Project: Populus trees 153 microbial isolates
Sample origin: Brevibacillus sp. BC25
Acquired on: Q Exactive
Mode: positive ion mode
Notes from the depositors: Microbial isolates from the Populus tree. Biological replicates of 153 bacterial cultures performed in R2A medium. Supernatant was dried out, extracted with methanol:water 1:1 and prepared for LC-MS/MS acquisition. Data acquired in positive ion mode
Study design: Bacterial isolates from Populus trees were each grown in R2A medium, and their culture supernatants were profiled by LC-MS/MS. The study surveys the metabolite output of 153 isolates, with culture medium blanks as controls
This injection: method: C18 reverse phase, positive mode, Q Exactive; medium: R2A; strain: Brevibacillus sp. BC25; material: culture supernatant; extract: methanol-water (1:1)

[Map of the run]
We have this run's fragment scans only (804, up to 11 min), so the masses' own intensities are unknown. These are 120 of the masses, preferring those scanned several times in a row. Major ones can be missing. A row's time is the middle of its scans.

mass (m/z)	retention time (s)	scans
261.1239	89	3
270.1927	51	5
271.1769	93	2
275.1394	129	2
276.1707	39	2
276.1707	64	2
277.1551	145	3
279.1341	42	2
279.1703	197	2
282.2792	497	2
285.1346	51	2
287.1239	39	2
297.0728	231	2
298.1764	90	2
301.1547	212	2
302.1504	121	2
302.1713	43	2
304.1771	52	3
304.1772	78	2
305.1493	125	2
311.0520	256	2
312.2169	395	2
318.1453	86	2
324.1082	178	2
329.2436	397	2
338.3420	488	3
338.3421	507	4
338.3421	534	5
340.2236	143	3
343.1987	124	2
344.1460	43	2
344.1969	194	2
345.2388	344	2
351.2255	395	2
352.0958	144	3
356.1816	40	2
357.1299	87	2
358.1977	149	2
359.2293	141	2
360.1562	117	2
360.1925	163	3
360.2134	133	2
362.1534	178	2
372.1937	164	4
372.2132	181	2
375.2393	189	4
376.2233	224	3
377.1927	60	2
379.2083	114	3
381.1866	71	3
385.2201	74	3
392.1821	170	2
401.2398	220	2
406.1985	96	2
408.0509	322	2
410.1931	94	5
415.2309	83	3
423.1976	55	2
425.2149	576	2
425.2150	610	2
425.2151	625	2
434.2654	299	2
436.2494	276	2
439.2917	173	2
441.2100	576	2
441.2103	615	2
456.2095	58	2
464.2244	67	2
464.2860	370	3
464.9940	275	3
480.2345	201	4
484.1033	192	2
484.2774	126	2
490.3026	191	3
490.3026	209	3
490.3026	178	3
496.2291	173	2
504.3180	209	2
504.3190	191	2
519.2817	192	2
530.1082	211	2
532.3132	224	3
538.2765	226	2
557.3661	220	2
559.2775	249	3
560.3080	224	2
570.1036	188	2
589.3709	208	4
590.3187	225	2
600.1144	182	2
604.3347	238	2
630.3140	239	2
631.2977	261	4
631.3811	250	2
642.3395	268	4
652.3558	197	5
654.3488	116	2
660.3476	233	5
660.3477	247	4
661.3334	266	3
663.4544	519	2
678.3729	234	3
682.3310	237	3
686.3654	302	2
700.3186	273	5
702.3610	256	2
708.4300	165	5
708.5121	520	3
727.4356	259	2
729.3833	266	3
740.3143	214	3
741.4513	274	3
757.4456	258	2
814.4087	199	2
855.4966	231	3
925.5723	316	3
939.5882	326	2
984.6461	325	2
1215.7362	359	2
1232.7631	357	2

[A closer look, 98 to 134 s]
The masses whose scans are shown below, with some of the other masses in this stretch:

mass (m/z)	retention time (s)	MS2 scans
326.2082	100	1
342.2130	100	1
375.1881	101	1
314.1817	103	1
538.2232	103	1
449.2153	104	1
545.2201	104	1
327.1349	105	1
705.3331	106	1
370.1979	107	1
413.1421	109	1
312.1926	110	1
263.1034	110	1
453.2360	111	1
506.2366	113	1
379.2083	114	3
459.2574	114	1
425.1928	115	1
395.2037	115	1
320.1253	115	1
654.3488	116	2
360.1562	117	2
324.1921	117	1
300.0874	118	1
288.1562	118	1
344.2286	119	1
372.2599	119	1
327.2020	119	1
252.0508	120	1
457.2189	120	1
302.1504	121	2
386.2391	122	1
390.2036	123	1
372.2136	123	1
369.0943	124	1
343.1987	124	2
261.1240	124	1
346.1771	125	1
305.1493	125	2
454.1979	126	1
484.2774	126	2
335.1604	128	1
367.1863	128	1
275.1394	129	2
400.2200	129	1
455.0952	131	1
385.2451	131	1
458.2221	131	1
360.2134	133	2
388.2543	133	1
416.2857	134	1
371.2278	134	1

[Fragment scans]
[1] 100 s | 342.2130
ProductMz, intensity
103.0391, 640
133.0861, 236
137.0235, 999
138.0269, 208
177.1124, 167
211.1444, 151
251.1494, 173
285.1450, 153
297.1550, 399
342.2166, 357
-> Composition C15H28N5O4+; not identified further. A better scan would help confirm this.
Fragment ions:
  103.0391 C4H7O3+
  137.0235 C7H5O3+
  211.1444 C11H19N2O2+ (loss of C4H9N3O2)
  297.1550 C13H21N4O4+ (loss of C2H7N)
  342.2166 C15H28N5O4+ precursor

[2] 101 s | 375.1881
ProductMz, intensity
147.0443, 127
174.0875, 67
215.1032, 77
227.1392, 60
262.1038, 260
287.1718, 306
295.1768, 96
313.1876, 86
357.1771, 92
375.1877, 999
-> Tentative composition C15H27N4O7+.
Fragment ions:
  147.0443 C9H7O2+
  174.0875 C6H12N3O3+
  215.1032 C9H15N2O4+ (loss of C6H12N2O3)
  227.1392 C11H19N2O3+ (loss of C4H8N2O4)
  262.1038 C9H16N3O6+ (loss of C6H11NO)
  287.1718 C12H23N4O4+ (loss of C3H4O3)
  295.1768 C14H23N4O3+ (loss of CH4O4)
  313.1876 C14H25N4O4+ (loss of CH2O3)
  357.1771 C15H25N4O6+ (loss of H2O)
  375.1877 C15H27N4O7+ precursor

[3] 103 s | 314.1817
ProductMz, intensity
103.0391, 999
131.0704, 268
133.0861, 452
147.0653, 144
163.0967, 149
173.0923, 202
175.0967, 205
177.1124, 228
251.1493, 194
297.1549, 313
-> C12H28NO8+; most likely C12H24O8 as [M+NH4]+. No structure assigned.
Fragment ions:
  103.0391 C4H7O3+
  131.0704 C6H11O3+
  133.0861 C6H13O3+ (loss of C6H15NO5)
  147.0653 C6H11O4+
  163.0967 C7H15O4+ (loss of C5H13NO4)
  177.1124 C8H17O4+ (loss of C4H11NO4)
  251.1493 C11H23O6+ (loss of CH5NO2)
  297.1549 C12H25O8+ (loss of NH3)

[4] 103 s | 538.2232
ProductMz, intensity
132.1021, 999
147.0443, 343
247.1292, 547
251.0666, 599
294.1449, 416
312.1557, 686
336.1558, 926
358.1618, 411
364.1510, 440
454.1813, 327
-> C21H36N3O13+; most likely C21H35N3O13 as [M+H]+. No structure assigned.
Fragment ions:
  132.1021 C6H14NO2+
  147.0443 C9H7O2+
  247.1292 C10H19N2O5+
  251.0666 C11H11N2O5+
  294.1449 C14H20N3O4+
  312.1557 C14H22N3O5+
  336.1558 C18H24O6+•
  358.1618 C15H24N3O7+ (loss of C6H12O6)
  364.1510 C19H24O7+•
  454.1813 C20H28N3O9+

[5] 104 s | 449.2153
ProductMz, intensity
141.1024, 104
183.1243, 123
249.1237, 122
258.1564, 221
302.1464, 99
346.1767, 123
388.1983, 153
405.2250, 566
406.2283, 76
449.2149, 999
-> C20H29N6O6+; most likely C20H28N6O6 as [M+H]+. No structure assigned.
Fragment ions:
  141.1024 C7H13N2O+
  183.1243 C8H15N4O+
  249.1237 C13H17N2O3+
  258.1564 C10H20N5O3+ (loss of C10H9NO3)
  302.1464 C11H20N5O5+ (loss of C9H9NO)
  346.1767 C18H24N3O4+ (loss of C2H5N3O2)
  388.1983 C19H26N5O4+ (loss of CH3NO2)
  405.2250 C19H29N6O4+ (loss of CO2)
  449.2149 C20H29N6O6+ precursor

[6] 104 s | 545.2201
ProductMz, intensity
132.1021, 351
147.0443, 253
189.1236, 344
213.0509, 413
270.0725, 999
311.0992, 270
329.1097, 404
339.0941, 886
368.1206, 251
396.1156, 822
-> C21H33N6O11+; most likely C21H32N6O11 as [M+H]+. No structure assigned.
Fragment ions:
  132.1021 C6H14NO2+
  147.0443 C9H7O2+
  189.1236 C8H17N2O3+
  213.0509 C8H9N2O5+
  270.0725 C10H12N3O6+
  311.0992 C12H15N4O6+
  329.1097 C12H17N4O7+
  339.0941 C13H15N4O7+
  368.1206 C14H18N5O7+ (loss of C7H15NO4)
  396.1156 C15H18N5O8+ (loss of C6H15NO3)

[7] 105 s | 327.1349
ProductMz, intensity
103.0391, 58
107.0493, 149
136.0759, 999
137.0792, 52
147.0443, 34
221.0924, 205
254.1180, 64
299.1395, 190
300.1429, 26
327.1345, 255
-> Tentatively O=C1NC(Cc2ccc(O)cc2)C(=O)NC1Cc1ccc(O)cc1 or a related isomer (C18H18N2O4, [M+H]+).
Fragment ions:
  103.0391 C4H7O3+
  107.0493 C7H7O+
  136.0759 C8H10NO+ (loss of C10H9NO3)
  221.0924 C11H13N2O3+ (loss of C7H6O)
  254.1180 C16H16NO2+ (loss of C2H3NO2)
  299.1395 C17H19N2O3+ (loss of CO)
  327.1345 C18H19N2O4+ precursor

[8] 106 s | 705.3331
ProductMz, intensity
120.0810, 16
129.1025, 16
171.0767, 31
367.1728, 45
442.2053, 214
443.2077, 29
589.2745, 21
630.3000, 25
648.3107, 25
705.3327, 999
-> C36H43F2N8O5+ fits the precursor's mass; [M+H]+ of C36H42F2N8O5. Structure not assigned.
Fragment ions:
  129.1025 C6H13N2O+
  171.0767 C7H11N2O3+
  630.3000 C34H38F2N7O3+ (loss of C2H5NO2)
  648.3107 C34H40F2N7O4+ (loss of C2H3NO)
  705.3327 C36H43F2N8O5+ precursor

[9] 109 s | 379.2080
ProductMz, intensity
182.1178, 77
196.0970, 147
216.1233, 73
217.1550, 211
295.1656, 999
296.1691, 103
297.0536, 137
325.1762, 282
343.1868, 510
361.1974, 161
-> C16H31N2O8+; most likely C16H30N2O8 as [M+H]+. No structure assigned. Class: Carboxylic acids and derivatives.
Possible structures for C16H30N2O8 [M+H]+ (probability):
  CC(C)C(NC(=O)C(NCC(=O)C(O)C(O)C(O)CO)C(C)C)C(=O)O (in silico) 0.15
  CC(C)C(NC(=O)C(NCC1(O)OCC(O)C(O)C1O)C(C)C)C(=O)O (in silico) 0.04
  something else 0.81
Fragment ions:
  182.1178 C10H16NO2+ (loss of C6H15NO6)
  196.0970 C10H14NO3+
  216.1233 C10H18NO4+ (loss of C6H13NO4)
  217.1550 C10H21N2O3+ (loss of C6H10O5)
  295.1656 C15H23N2O4+
  325.1762 C16H25N2O5+ (loss of 3 H2O)
  343.1868 C16H27N2O6+ (loss of 2 H2O)
  361.1974 C16H29N2O7+ (loss of H2O)

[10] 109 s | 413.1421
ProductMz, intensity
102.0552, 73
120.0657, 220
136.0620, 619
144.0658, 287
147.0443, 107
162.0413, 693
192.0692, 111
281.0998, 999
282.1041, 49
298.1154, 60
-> Tentative: N6-Threonylcarbamoyladenosine (C15H20N6O8, [M+H]+), CC(O)C(NC(=O)Nc1ncnc2c1ncn2C1OC(CO)C(O)C1O)C(=O)O, or a close isomer. Compound class: Nucleosides, nucleotides, and analogues > Purine nucleosides.
Fragment ions:
  102.0552 C4H8NO2+
  136.0620 C5H6N5+
  162.0413 C6H4N5O+
  281.0998 C10H13N6O4+ (loss of C5H8O4)

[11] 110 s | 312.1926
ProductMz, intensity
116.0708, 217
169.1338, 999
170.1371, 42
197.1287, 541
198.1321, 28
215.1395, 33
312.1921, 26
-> Tentatively Pro-Val-Pro, CC(C)C(NC(=O)C1CCCN1)C(=O)N1CCCC1C(=O)O or a related isomer (C15H25N3O4, [M+H]+). Class: Carboxylic acids and derivatives.
Possible structures for C15H25N3O4 [M+H]+ (probability):
  Pro-Val-Pro, CC(C)C(NC(=O)C1CCCN1)C(=O)N1CCCC1C(=O)O 0.30
  Val-pro-pro, CC(C)C(N)C(=O)N1CCCC1C(=O)N1CCCC1C(=O)O 0.11
  something else 0.59
Fragment ions:
  116.0708 C5H10NO2+ (loss of C10H16N2O2)
  169.1338 C9H17N2O+ (loss of C6H9NO3)
  197.1287 C10H17N2O2+ (loss of C5H9NO2)
  312.1921 C15H26N3O4+ precursor

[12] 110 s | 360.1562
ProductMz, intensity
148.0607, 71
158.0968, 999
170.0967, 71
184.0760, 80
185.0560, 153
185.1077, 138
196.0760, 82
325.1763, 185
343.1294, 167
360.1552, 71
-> C18H22N3O5+; most likely C18H21N3O5 as [M+H]+. No structure assigned.
Possible structures for C18H21N3O5 [M+H]+ (probability):
  CC1NC(C(=O)NC(CCC(=O)O)C(=O)O)Cc2c1[nH]c1ccccc21 (in silico) 0.14
  something else 0.86
Fragment ions:
  148.0607 C5H10NO4+
  158.0968 C11H12N+
  170.0967 C12H12N+ (loss of C6H10N2O5)
  184.0760 C12H10NO+ (loss of C6H12N2O4)
  185.0560 C7H9N2O4+ (loss of C11H13NO)
  185.1077 C12H13N2+ (loss of C6H9NO5)
  196.0760 C13H10NO+ (loss of C5H12N2O4)
  343.1294 C18H19N2O5+ (loss of NH3)
  360.1552 C18H22N3O5+ precursor

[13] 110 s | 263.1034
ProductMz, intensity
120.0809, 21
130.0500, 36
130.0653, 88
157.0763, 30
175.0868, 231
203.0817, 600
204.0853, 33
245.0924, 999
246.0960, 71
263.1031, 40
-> Tentatively O=C(O)CC1NC(=O)C(Cc2ccccc2)NC1=O or a related isomer (C13H14N2O4, [M+H]+).
Fragment ions:
  130.0653 C9H8N+ (loss of C4H7NO4)
  175.0868 C10H11N2O+ (loss of C3H4O3)
  203.0817 C11H11N2O2+ (loss of C2H4O2)
  245.0924 C13H13N2O3+ (loss of H2O)
  263.1031 C13H15N2O4+ precursor

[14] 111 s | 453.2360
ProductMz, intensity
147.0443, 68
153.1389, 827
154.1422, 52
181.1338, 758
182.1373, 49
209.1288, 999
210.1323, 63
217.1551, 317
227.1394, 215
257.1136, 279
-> C21H33N4O7+; most likely C21H32N4O7 as [M+H]+. No structure assigned.
Fragment ions:
  147.0443 C9H7O2+
  153.1389 C9H17N2+
  181.1338 C10H17N2O+
  209.1288 C11H17N2O2+
  217.1551 C10H21N2O3+
  227.1394 C11H19N2O3+
  257.1136 C11H17N2O5+ (loss of C10H16N2O2)

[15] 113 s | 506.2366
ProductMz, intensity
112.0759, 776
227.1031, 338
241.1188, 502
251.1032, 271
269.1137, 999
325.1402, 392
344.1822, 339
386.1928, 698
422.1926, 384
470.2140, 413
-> C21H36N3O11+; most likely C21H35N3O11 as [M+H]+. No structure assigned.
Fragment ions:
  112.0759 C6H10NO+
  227.1031 C10H15N2O4+
  241.1188 C11H17N2O4+
  251.1032 C12H15N2O4+
  269.1137 C12H17N2O5+
  325.1402 C15H21N2O6+ (loss of C6H15NO5)
  344.1822 C15H26N3O6+ (loss of C6H10O5)
  386.1928 C17H28N3O7+ (loss of C4H8O4)
  422.1926 C20H28N3O7+
  470.2140 C21H32N3O9+ (loss of 2 H2O)

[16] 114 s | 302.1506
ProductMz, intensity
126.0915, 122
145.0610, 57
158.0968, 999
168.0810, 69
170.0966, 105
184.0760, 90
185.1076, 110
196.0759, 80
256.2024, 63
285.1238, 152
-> C16H20N3O3+; most likely C16H19N3O3 as [M+H]+. No structure assigned.
Possible structures for C16H19N3O3 [M+H]+ (probability):
  CC(NC(=O)C1Cc2c([nH]c3ccccc23)C(C)N1)C(=O)O (in silico) 0.16
  something else 0.84
Fragment ions:
  126.0915 C7H12NO+ (loss of C9H8N2O2)
  145.0610 C5H9N2O3+ (loss of C11H11N)
  158.0968 C11H12N+ (loss of C5H8N2O3)
  168.0810 C12H10N+ (loss of C4H10N2O3)
  170.0966 C12H12N+ (loss of C4H8N2O3)
  184.0760 C12H10NO+ (loss of C4H10N2O2)
  185.1076 C12H13N2+ (loss of C4H7NO3)
  196.0759 C13H10NO+ (loss of C3H10N2O2)
  285.1238 C16H17N2O3+ (loss of NH3)

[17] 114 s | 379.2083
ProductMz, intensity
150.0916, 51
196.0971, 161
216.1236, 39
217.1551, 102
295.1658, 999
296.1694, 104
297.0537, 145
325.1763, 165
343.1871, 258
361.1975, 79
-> C16H31N2O8+; most likely C16H30N2O8 as [M+H]+. No structure assigned. Class: Carboxylic acids and derivatives.
Possible structures for C16H30N2O8 [M+H]+ (probability):
  CC(C)C(NC(=O)C(NCC(=O)C(O)C(O)C(O)CO)C(C)C)C(=O)O (in silico) 0.15
  CC(C)C(NC(=O)C(NCC1(O)OCC(O)C(O)C1O)C(C)C)C(=O)O (in silico) 0.04
  something else 0.81
Fragment ions:
  150.0916 C9H12NO+
  196.0971 C10H14NO3+
  217.1551 C10H21N2O3+ (loss of C6H10O5)
  295.1658 C15H23N2O4+
  325.1763 C16H25N2O5+ (loss of 3 H2O)
  343.1871 C16H27N2O6+ (loss of 2 H2O)
  361.1975 C16H29N2O7+ (loss of H2O)

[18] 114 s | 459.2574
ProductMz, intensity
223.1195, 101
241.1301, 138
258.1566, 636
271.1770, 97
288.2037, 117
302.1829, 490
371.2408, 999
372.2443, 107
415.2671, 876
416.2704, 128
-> Neutral losses: CO2 to 415.2671.

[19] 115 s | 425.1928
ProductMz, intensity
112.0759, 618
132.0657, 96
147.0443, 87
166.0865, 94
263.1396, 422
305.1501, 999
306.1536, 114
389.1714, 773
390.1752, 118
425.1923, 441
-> C20H29N2O8+; most likely C20H28N2O8 as [M+H]+. No structure assigned.
Fragment ions:
  112.0759 C6H10NO+
  132.0657 C5H10NO3+
  147.0443 C9H7O2+
  166.0865 C9H12NO2+
  263.1396 C14H19N2O3+ (loss of C6H10O5)
  305.1501 C16H21N2O4+ (loss of C4H8O4)
  389.1714 C20H25N2O6+ (loss of 2 H2O)
  425.1923 C20H29N2O8+ precursor

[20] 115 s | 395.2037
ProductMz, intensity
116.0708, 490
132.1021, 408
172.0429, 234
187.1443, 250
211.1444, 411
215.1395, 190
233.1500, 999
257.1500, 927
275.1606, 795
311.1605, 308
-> Tentative composition C16H31N2O9+.
Fragment ions:
  116.0708 C5H10NO2+
  132.1021 C6H14NO2+
  187.1443 C9H19N2O2+
  211.1444 C11H19N2O2+ (loss of C5H12O7)
  215.1395 C10H19N2O3+ (loss of C6H12O6)
  233.1500 C10H21N2O4+ (loss of C6H10O5)
  257.1500 C12H21N2O4+ (loss of C4H10O5)
  275.1606 C12H23N2O5+ (loss of C4H8O4)
  311.1605 C15H23N2O5+

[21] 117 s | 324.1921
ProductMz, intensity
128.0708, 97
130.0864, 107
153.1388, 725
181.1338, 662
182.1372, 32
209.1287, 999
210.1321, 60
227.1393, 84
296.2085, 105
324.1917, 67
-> C16H26N3O4+; most likely C16H25N3O4 as [M+H]+. No structure assigned. Class: Carboxylic acids and derivatives.
Fragment ions:
  128.0708 C6H10NO2+ (loss of C10H16N2O2)
  130.0864 C6H12NO2+ (loss of C10H14N2O2)
  153.1388 C9H17N2+ (loss of C7H9NO4)
  181.1338 C10H17N2O+ (loss of C6H9NO3)
  209.1287 C11H17N2O2+ (loss of C5H9NO2)
  227.1393 C11H19N2O3+ (loss of C5H7NO)
  324.1917 C16H26N3O4+ precursor

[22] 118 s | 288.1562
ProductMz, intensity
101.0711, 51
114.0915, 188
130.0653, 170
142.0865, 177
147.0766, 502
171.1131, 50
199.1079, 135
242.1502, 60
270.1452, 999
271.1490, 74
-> Tentative composition C12H22N3O5+.
Fragment ions:
  101.0711 C4H9N2O+ (loss of C8H13NO4)
  114.0915 C6H12NO+ (loss of C6H10N2O4)
  130.0653 C9H8N+
  142.0865 C7H12NO2+ (loss of C5H10N2O3)
  147.0766 C5H11N2O3+ (loss of C7H11NO2)
  171.1131 C8H15N2O2+ (loss of C4H7NO3)
  199.1079 C9H15N2O3+ (loss of C3H7NO2)
  242.1502 C11H20N3O3+ (loss of CH2O2)
  270.1452 C12H20N3O4+ (loss of H2O)

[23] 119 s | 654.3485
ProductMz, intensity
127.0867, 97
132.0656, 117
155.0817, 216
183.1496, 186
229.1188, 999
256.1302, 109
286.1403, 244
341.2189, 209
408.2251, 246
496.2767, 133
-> C29H48N7O10+; most likely C29H47N7O10 as [M+H]+. No structure assigned. Class: Polypeptides.
Fragment ions:
  127.0867 C6H11N2O+
  132.0656 C5H10NO3+
  155.0817 C7H11N2O2+
  183.1496 C10H19N2O+
  229.1188 C10H17N2O4+
  341.2189 C16H29N4O4+
  408.2251 C19H30N5O5+
  496.2767 C23H38N5O7+ (loss of C6H10N2O3)

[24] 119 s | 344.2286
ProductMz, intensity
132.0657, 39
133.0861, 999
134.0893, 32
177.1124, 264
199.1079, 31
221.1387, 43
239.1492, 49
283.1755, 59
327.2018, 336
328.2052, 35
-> [M+NH4]+ of C14H30O8, probably heptaethylene glycol, OCCOCCOCCOCCOCCOCCOCCO.
Possible structures for C14H30O8 [M+NH4]+ (probability):
  heptaethylene glycol, OCCOCCOCCOCCOCCOCCOCCO 0.80
  something else 0.20
Fragment ions:
  133.0861 C6H13O3+
  177.1124 C8H17O4+
  239.1492 C10H23O6+ (loss of C4H11NO2)
  283.1755 C12H27O7+ (loss of C2H7NO)
  327.2018 C14H31O8+ (loss of NH3)

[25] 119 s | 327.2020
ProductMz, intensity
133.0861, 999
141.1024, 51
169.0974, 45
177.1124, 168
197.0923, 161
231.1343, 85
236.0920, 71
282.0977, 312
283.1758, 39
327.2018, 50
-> Elutes with scan 24, and the two masses fit one molecule, C14H30O8, as [M+NH4]+ there and [M+H]+ here. Tentatively heptaethylene glycol, OCCOCCOCCOCCOCCOCCOCCO (C14H30O8, [M+H]+).
Possible structures for C14H30O8 [M+H]+ (probability):
  heptaethylene glycol, OCCOCCOCCOCCOCCOCCOCCO 0.62
  something else 0.38
Fragment ions:
  133.0861 C6H13O3+ (loss of C8H18O5)
  177.1124 C8H17O4+ (loss of C6H14O4)
  327.2018 C14H31O8+ precursor

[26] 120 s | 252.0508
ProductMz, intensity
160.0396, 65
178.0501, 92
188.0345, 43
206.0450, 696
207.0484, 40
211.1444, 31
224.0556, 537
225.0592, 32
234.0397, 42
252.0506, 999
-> C11H10NO6+; most likely C11H9NO6 as [M+H]+. No structure assigned.
Possible structures for C11H9NO6 [M+H]+ (probability):
  O=C(O)c1cc(C(=O)O)c2c(n1)C(O)C(O)C=C2 (in silico) 0.13
  something else 0.87
Fragment ions:
  160.0396 C9H6NO2+ (loss of C2H4O4)
  178.0501 C9H8NO3+ (loss of C2H2O3)
  188.0345 C10H6NO3+ (loss of CH2O2 + H2O)
  206.0450 C10H8NO4+ (loss of CH2O2)
  224.0556 C10H10NO5+ (loss of CO)
  234.0397 C11H8NO5+ (loss of H2O)
  252.0506 C11H10NO6+ precursor

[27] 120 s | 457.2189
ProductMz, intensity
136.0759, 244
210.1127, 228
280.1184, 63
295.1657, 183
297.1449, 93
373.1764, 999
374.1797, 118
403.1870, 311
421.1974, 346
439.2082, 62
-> C21H33N2O9+; most likely C21H32N2O9 as [M+H]+. No structure assigned. Class: Carboxylic acids and derivatives.
Fragment ions:
  136.0759 C8H10NO+
  210.1127 C11H16NO3+
  280.1184 C14H18NO5+ (loss of C7H15NO4)
  295.1657 C15H23N2O4+ (loss of C6H10O5)
  297.1449 C14H21N2O5+ (loss of C7H12O4)
  373.1764 C20H25N2O5+
  403.1870 C21H27N2O6+ (loss of 3 H2O)
  421.1974 C21H29N2O7+ (loss of 2 H2O)
  439.2082 C21H31N2O8+ (loss of H2O)

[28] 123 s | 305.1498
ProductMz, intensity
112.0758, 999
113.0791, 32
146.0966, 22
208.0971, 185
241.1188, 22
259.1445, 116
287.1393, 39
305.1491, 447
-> Composition C16H21N2O4+; not identified further. Class: Carboxylic acids and derivatives.
Fragment ions:
  112.0758 C6H10NO+ (loss of C10H11NO3)
  208.0971 C11H14NO3+ (loss of C5H7NO)
  259.1445 C15H19N2O2+ (loss of CH2O2)
  305.1491 C16H21N2O4+ precursor

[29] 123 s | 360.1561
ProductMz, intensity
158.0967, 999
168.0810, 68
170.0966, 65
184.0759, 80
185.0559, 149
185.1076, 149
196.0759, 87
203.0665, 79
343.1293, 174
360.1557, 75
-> C18H22N3O5+; most likely C18H21N3O5 as [M+H]+. No structure assigned.
Possible structures for C18H21N3O5 [M+H]+ (probability):
  CC1NC(C(=O)NC(CCC(=O)O)C(=O)O)Cc2c1[nH]c1ccccc21 (in silico) 0.14
  something else 0.86
Fragment ions:
  158.0967 C11H12N+
  168.0810 C12H10N+ (loss of C6H12N2O5)
  170.0966 C12H12N+ (loss of C6H10N2O5)
  184.0759 C12H10NO+ (loss of C6H12N2O4)
  185.0559 C7H9N2O4+ (loss of C11H13NO)
  185.1076 C12H13N2+ (loss of C6H9NO5)
  196.0759 C13H10NO+ (loss of C5H12N2O4)
  203.0665 C7H11N2O5+ (loss of C11H11N)
  343.1293 C18H19N2O5+ (loss of NH3)
  360.1557 C18H22N3O5+ precursor

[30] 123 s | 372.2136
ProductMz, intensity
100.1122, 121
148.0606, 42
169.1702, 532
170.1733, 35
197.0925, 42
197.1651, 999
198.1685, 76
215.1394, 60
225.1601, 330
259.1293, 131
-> C17H30N3O6+; most likely C17H29N3O6 as [M+H]+. No structure assigned.
Fragment ions:
  100.1122 C6H14N+
  148.0606 C5H10NO4+
  169.1702 C10H21N2+
  197.0925 C9H13N2O3+ (loss of C8H17NO3)
  197.1651 C11H21N2O+ (loss of C6H9NO5)
  215.1394 C10H19N2O3+ (loss of C7H11NO3)
  225.1601 C12H21N2O2+ (loss of C5H9NO4)
  259.1293 C11H19N2O5+ (loss of C6H11NO)

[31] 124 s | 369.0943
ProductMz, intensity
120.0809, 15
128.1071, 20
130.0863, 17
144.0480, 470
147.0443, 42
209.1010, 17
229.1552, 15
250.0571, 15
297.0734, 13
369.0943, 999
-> Tentative composition C16H21N2O4S2+.
Fragment ions:
  128.1071 C7H14NO+
  144.0480 C6H10NOS+
  147.0443 C9H7O2+
  369.0943 C16H21N2O4S2+ precursor

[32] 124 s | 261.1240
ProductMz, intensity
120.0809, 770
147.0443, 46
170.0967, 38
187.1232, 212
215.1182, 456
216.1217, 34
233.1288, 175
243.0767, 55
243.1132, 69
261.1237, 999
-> Composition C14H17N2O3+; not identified further. Class: Carboxylic acids and derivatives. Possibly formed in the source.
Fragment ions:
  147.0443 C9H7O2+ (loss of C5H10N2O)
  170.0967 C12H12N+ (loss of C2H5NO3)
  187.1232 C12H15N2+ (loss of C2H2O3)
  215.1182 C13H15N2O+ (loss of CH2O2)
  233.1288 C13H17N2O2+ (loss of CO)
  243.1132 C14H15N2O2+ (loss of H2O)
  261.1237 C14H17N2O3+ precursor

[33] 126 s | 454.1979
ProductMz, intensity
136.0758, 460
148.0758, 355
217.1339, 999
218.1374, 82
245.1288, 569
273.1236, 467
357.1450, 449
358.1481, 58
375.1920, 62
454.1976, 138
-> C24H28N3O6+; most likely C24H27N3O6 as [M+H]+. No structure assigned. Class: Carboxylic acids and derivatives.
Fragment ions:
  136.0758 C8H10NO+
  148.0758 C9H10NO+
  217.1339 C13H17N2O+
  245.1288 C14H17N2O2+
  273.1236 C15H17N2O3+ (loss of C9H11NO3)
  357.1450 C19H21N2O5+ (loss of C5H7NO)
  454.1976 C24H28N3O6+ precursor

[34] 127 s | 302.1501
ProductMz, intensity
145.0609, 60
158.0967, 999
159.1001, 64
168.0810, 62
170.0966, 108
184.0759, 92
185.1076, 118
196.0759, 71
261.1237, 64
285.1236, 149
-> C16H20N3O3+; most likely C16H19N3O3 as [M+H]+. No structure assigned.
Possible structures for C16H19N3O3 [M+H]+ (probability):
  CC(NC(=O)C1Cc2c([nH]c3ccccc23)C(C)N1)C(=O)O (in silico) 0.16
  something else 0.84
Fragment ions:
  145.0609 C5H9N2O3+ (loss of C11H11N)
  158.0967 C11H12N+ (loss of C5H8N2O3)
  168.0810 C12H10N+ (loss of C4H10N2O3)
  170.0966 C12H12N+ (loss of C4H8N2O3)
  184.0759 C12H10NO+ (loss of C4H10N2O2)
  185.1076 C12H13N2+ (loss of C4H7NO3)
  196.0759 C13H10NO+ (loss of C3H10N2O2)
  261.1237 C14H17N2O3+ (loss of C2H3N)
  285.1236 C16H17N2O3+ (loss of NH3)

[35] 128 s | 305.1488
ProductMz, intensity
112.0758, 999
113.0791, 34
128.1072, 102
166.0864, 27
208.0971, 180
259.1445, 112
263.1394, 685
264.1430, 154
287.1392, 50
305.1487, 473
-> C16H21N2O4+; most likely C16H20N2O4 as [M+H]+. No structure assigned. Class: Carboxylic acids and derivatives.
Possible structures for C16H20N2O4 [M+H]+ (probability):
  CC(=O)N1CCCC1C(=O)NC(Cc1ccccc1)C(=O)O 0.22
  CC(=O)NC(Cc1ccccc1)C(=O)N1CCCC1C(=O)O 0.04
  something else 0.74
Fragment ions:
  112.0758 C6H10NO+ (loss of C10H11NO3)
  128.1072 C7H14NO+ (loss of C9H7NO3)
  208.0971 C11H14NO3+ (loss of C5H7NO)
  259.1445 C15H19N2O2+ (loss of CH2O2)
  263.1394 C14H19N2O3+ (loss of C2H2O)
  287.1392 C16H19N2O3+ (loss of H2O)
  305.1487 C16H21N2O4+ precursor

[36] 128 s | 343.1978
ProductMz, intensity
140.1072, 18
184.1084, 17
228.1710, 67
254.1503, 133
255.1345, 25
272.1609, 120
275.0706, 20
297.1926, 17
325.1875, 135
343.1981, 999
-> Tentative composition C15H27N4O5+.
Fragment ions:
  140.1072 C8H14NO+
  184.1084 C8H14N3O2+ (loss of C7H13NO3)
  228.1710 C11H22N3O2+ (loss of C4H5NO3)
  254.1503 C12H20N3O3+ (loss of C3H7NO2)
  255.1345 C12H19N2O4+ (loss of C3H8N2O)
  272.1609 C12H22N3O4+ (loss of C3H5NO)
  297.1926 C14H25N4O3+ (loss of CH2O2)
  325.1875 C15H25N4O4+ (loss of H2O)
  343.1981 C15H27N4O5+ precursor

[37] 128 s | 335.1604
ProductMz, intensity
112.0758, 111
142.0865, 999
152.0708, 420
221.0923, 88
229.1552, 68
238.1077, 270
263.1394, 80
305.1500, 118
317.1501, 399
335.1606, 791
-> C17H23N2O5+; most likely C17H22N2O5 as [M+H]+. No structure assigned.
Fragment ions:
  112.0758 C6H10NO+
  142.0865 C7H12NO2+ (loss of C10H11NO3)
  152.0708 C8H10NO2+ (loss of C9H13NO3)
  221.0923 C11H13N2O3+ (loss of C6H10O2)
  238.1077 C12H16NO4+ (loss of C5H7NO)
  263.1394 C14H19N2O3+ (loss of C3H4O2)
  305.1500 C16H21N2O4+ (loss of CH2O)
  317.1501 C17H21N2O4+ (loss of H2O)
  335.1606 C17H23N2O5+ precursor

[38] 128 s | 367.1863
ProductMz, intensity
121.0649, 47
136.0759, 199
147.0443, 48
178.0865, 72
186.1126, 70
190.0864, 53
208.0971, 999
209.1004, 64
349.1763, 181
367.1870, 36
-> C18H27N2O6+; most likely C18H26N2O6 as [M+H]+. No structure assigned. Class: Carboxylic acids and derivatives.
Fragment ions:
  121.0649 C8H9O+
  136.0759 C8H10NO+
  147.0443 C9H7O2+
  178.0865 C10H12NO2+ (loss of C8H15NO4)
  186.1126 C9H16NO3+ (loss of C9H11NO3)
  190.0864 C11H12NO2+ (loss of C7H15NO4)
  208.0971 C11H14NO3+ (loss of C7H13NO3)
  349.1763 C18H25N2O5+ (loss of H2O)
  367.1870 C18H27N2O6+ precursor

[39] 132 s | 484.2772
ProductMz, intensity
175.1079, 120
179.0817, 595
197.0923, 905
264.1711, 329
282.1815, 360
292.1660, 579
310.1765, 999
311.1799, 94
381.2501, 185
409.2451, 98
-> No confident match or formula.

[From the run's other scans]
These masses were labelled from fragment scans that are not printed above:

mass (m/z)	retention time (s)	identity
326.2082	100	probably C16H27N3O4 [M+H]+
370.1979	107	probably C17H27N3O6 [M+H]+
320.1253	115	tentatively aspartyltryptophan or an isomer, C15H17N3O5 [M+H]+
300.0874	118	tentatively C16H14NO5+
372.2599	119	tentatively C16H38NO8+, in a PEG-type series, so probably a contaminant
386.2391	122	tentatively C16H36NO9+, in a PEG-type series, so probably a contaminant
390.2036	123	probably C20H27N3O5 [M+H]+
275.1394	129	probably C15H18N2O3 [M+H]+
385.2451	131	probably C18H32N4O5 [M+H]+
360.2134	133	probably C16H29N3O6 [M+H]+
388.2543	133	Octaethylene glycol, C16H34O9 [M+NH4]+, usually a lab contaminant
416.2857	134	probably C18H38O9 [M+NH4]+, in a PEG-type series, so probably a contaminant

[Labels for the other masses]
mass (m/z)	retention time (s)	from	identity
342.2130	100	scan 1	probably C15H28N5O4+
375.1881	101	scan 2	tentatively C15H27N4O7+
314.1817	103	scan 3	probably C12H24O8 [M+NH4]+
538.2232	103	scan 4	probably C21H35N3O13 [M+H]+
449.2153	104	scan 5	probably C20H28N6O6 [M+H]+
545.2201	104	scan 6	probably C21H32N6O11 [M+H]+
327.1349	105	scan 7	tentatively O=C1NC(Cc2ccc(O)cc2)C(=O)NC1Cc1ccc(O)cc1 or an isomer, C18H18N2O4 [M+H]+
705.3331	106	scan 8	probably C36H42F2N8O5 [M+H]+
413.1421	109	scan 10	tentatively N6-Threonylcarbamoyladenosine or an isomer, C15H20N6O8 [M+H]+
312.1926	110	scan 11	tentatively Pro-Val-Pro or an isomer, C15H25N3O4 [M+H]+
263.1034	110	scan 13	tentatively O=C(O)CC1NC(=O)C(Cc2ccccc2)NC1=O or an isomer, C13H14N2O4 [M+H]+
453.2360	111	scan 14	probably C21H32N4O7 [M+H]+
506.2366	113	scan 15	probably C21H35N3O11 [M+H]+
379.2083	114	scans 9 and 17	probably C16H30N2O8 [M+H]+
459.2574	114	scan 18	unassigned
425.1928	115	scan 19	probably C20H28N2O8 [M+H]+
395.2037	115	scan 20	tentatively C16H31N2O9+
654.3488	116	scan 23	probably C29H47N7O10 [M+H]+
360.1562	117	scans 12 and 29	probably C18H21N3O5 [M+H]+
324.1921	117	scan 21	probably C16H25N3O4 [M+H]+
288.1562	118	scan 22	tentatively C12H22N3O5+
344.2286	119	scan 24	likely heptaethylene glycol, C14H30O8 [M+NH4]+, usually a lab contaminant
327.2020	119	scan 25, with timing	probably [M+H]+ of the molecule that gives 344.2286 (likely heptaethylene glycol), usually a lab contaminant
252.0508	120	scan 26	probably C11H9NO6 [M+H]+
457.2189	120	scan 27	probably C21H32N2O9 [M+H]+
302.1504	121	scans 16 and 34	probably C16H19N3O3 [M+H]+
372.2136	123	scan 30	probably C17H29N3O6 [M+H]+
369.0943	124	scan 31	tentatively C16H21N2O4S2+
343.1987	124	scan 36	tentatively C15H27N4O5+
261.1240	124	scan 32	C14H17N2O3+
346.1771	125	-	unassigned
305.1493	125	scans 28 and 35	probably C16H20N2O4 [M+H]+
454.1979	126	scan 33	probably C24H27N3O6 [M+H]+
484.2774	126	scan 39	unassigned
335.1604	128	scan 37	probably C17H22N2O5 [M+H]+
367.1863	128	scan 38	probably C18H26N2O6 [M+H]+
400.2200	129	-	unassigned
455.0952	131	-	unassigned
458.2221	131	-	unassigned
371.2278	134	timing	probably [M+H]+ of the molecule that gives 388.2543 (Octaethylene glycol), usually a lab contaminant

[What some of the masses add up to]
- At 119 s, 2 masses probably come from one molecule, likely heptaethylene glycol (C14H30O8), usually a lab contaminant: 344.2286 [M+NH4]+ and 327.2020 [M+H]+.
- At 133 s, 2 masses probably come from one molecule, Octaethylene glycol (C16H34O9), usually a lab contaminant: 388.2543 [M+NH4]+ and 371.2278 [M+H]+.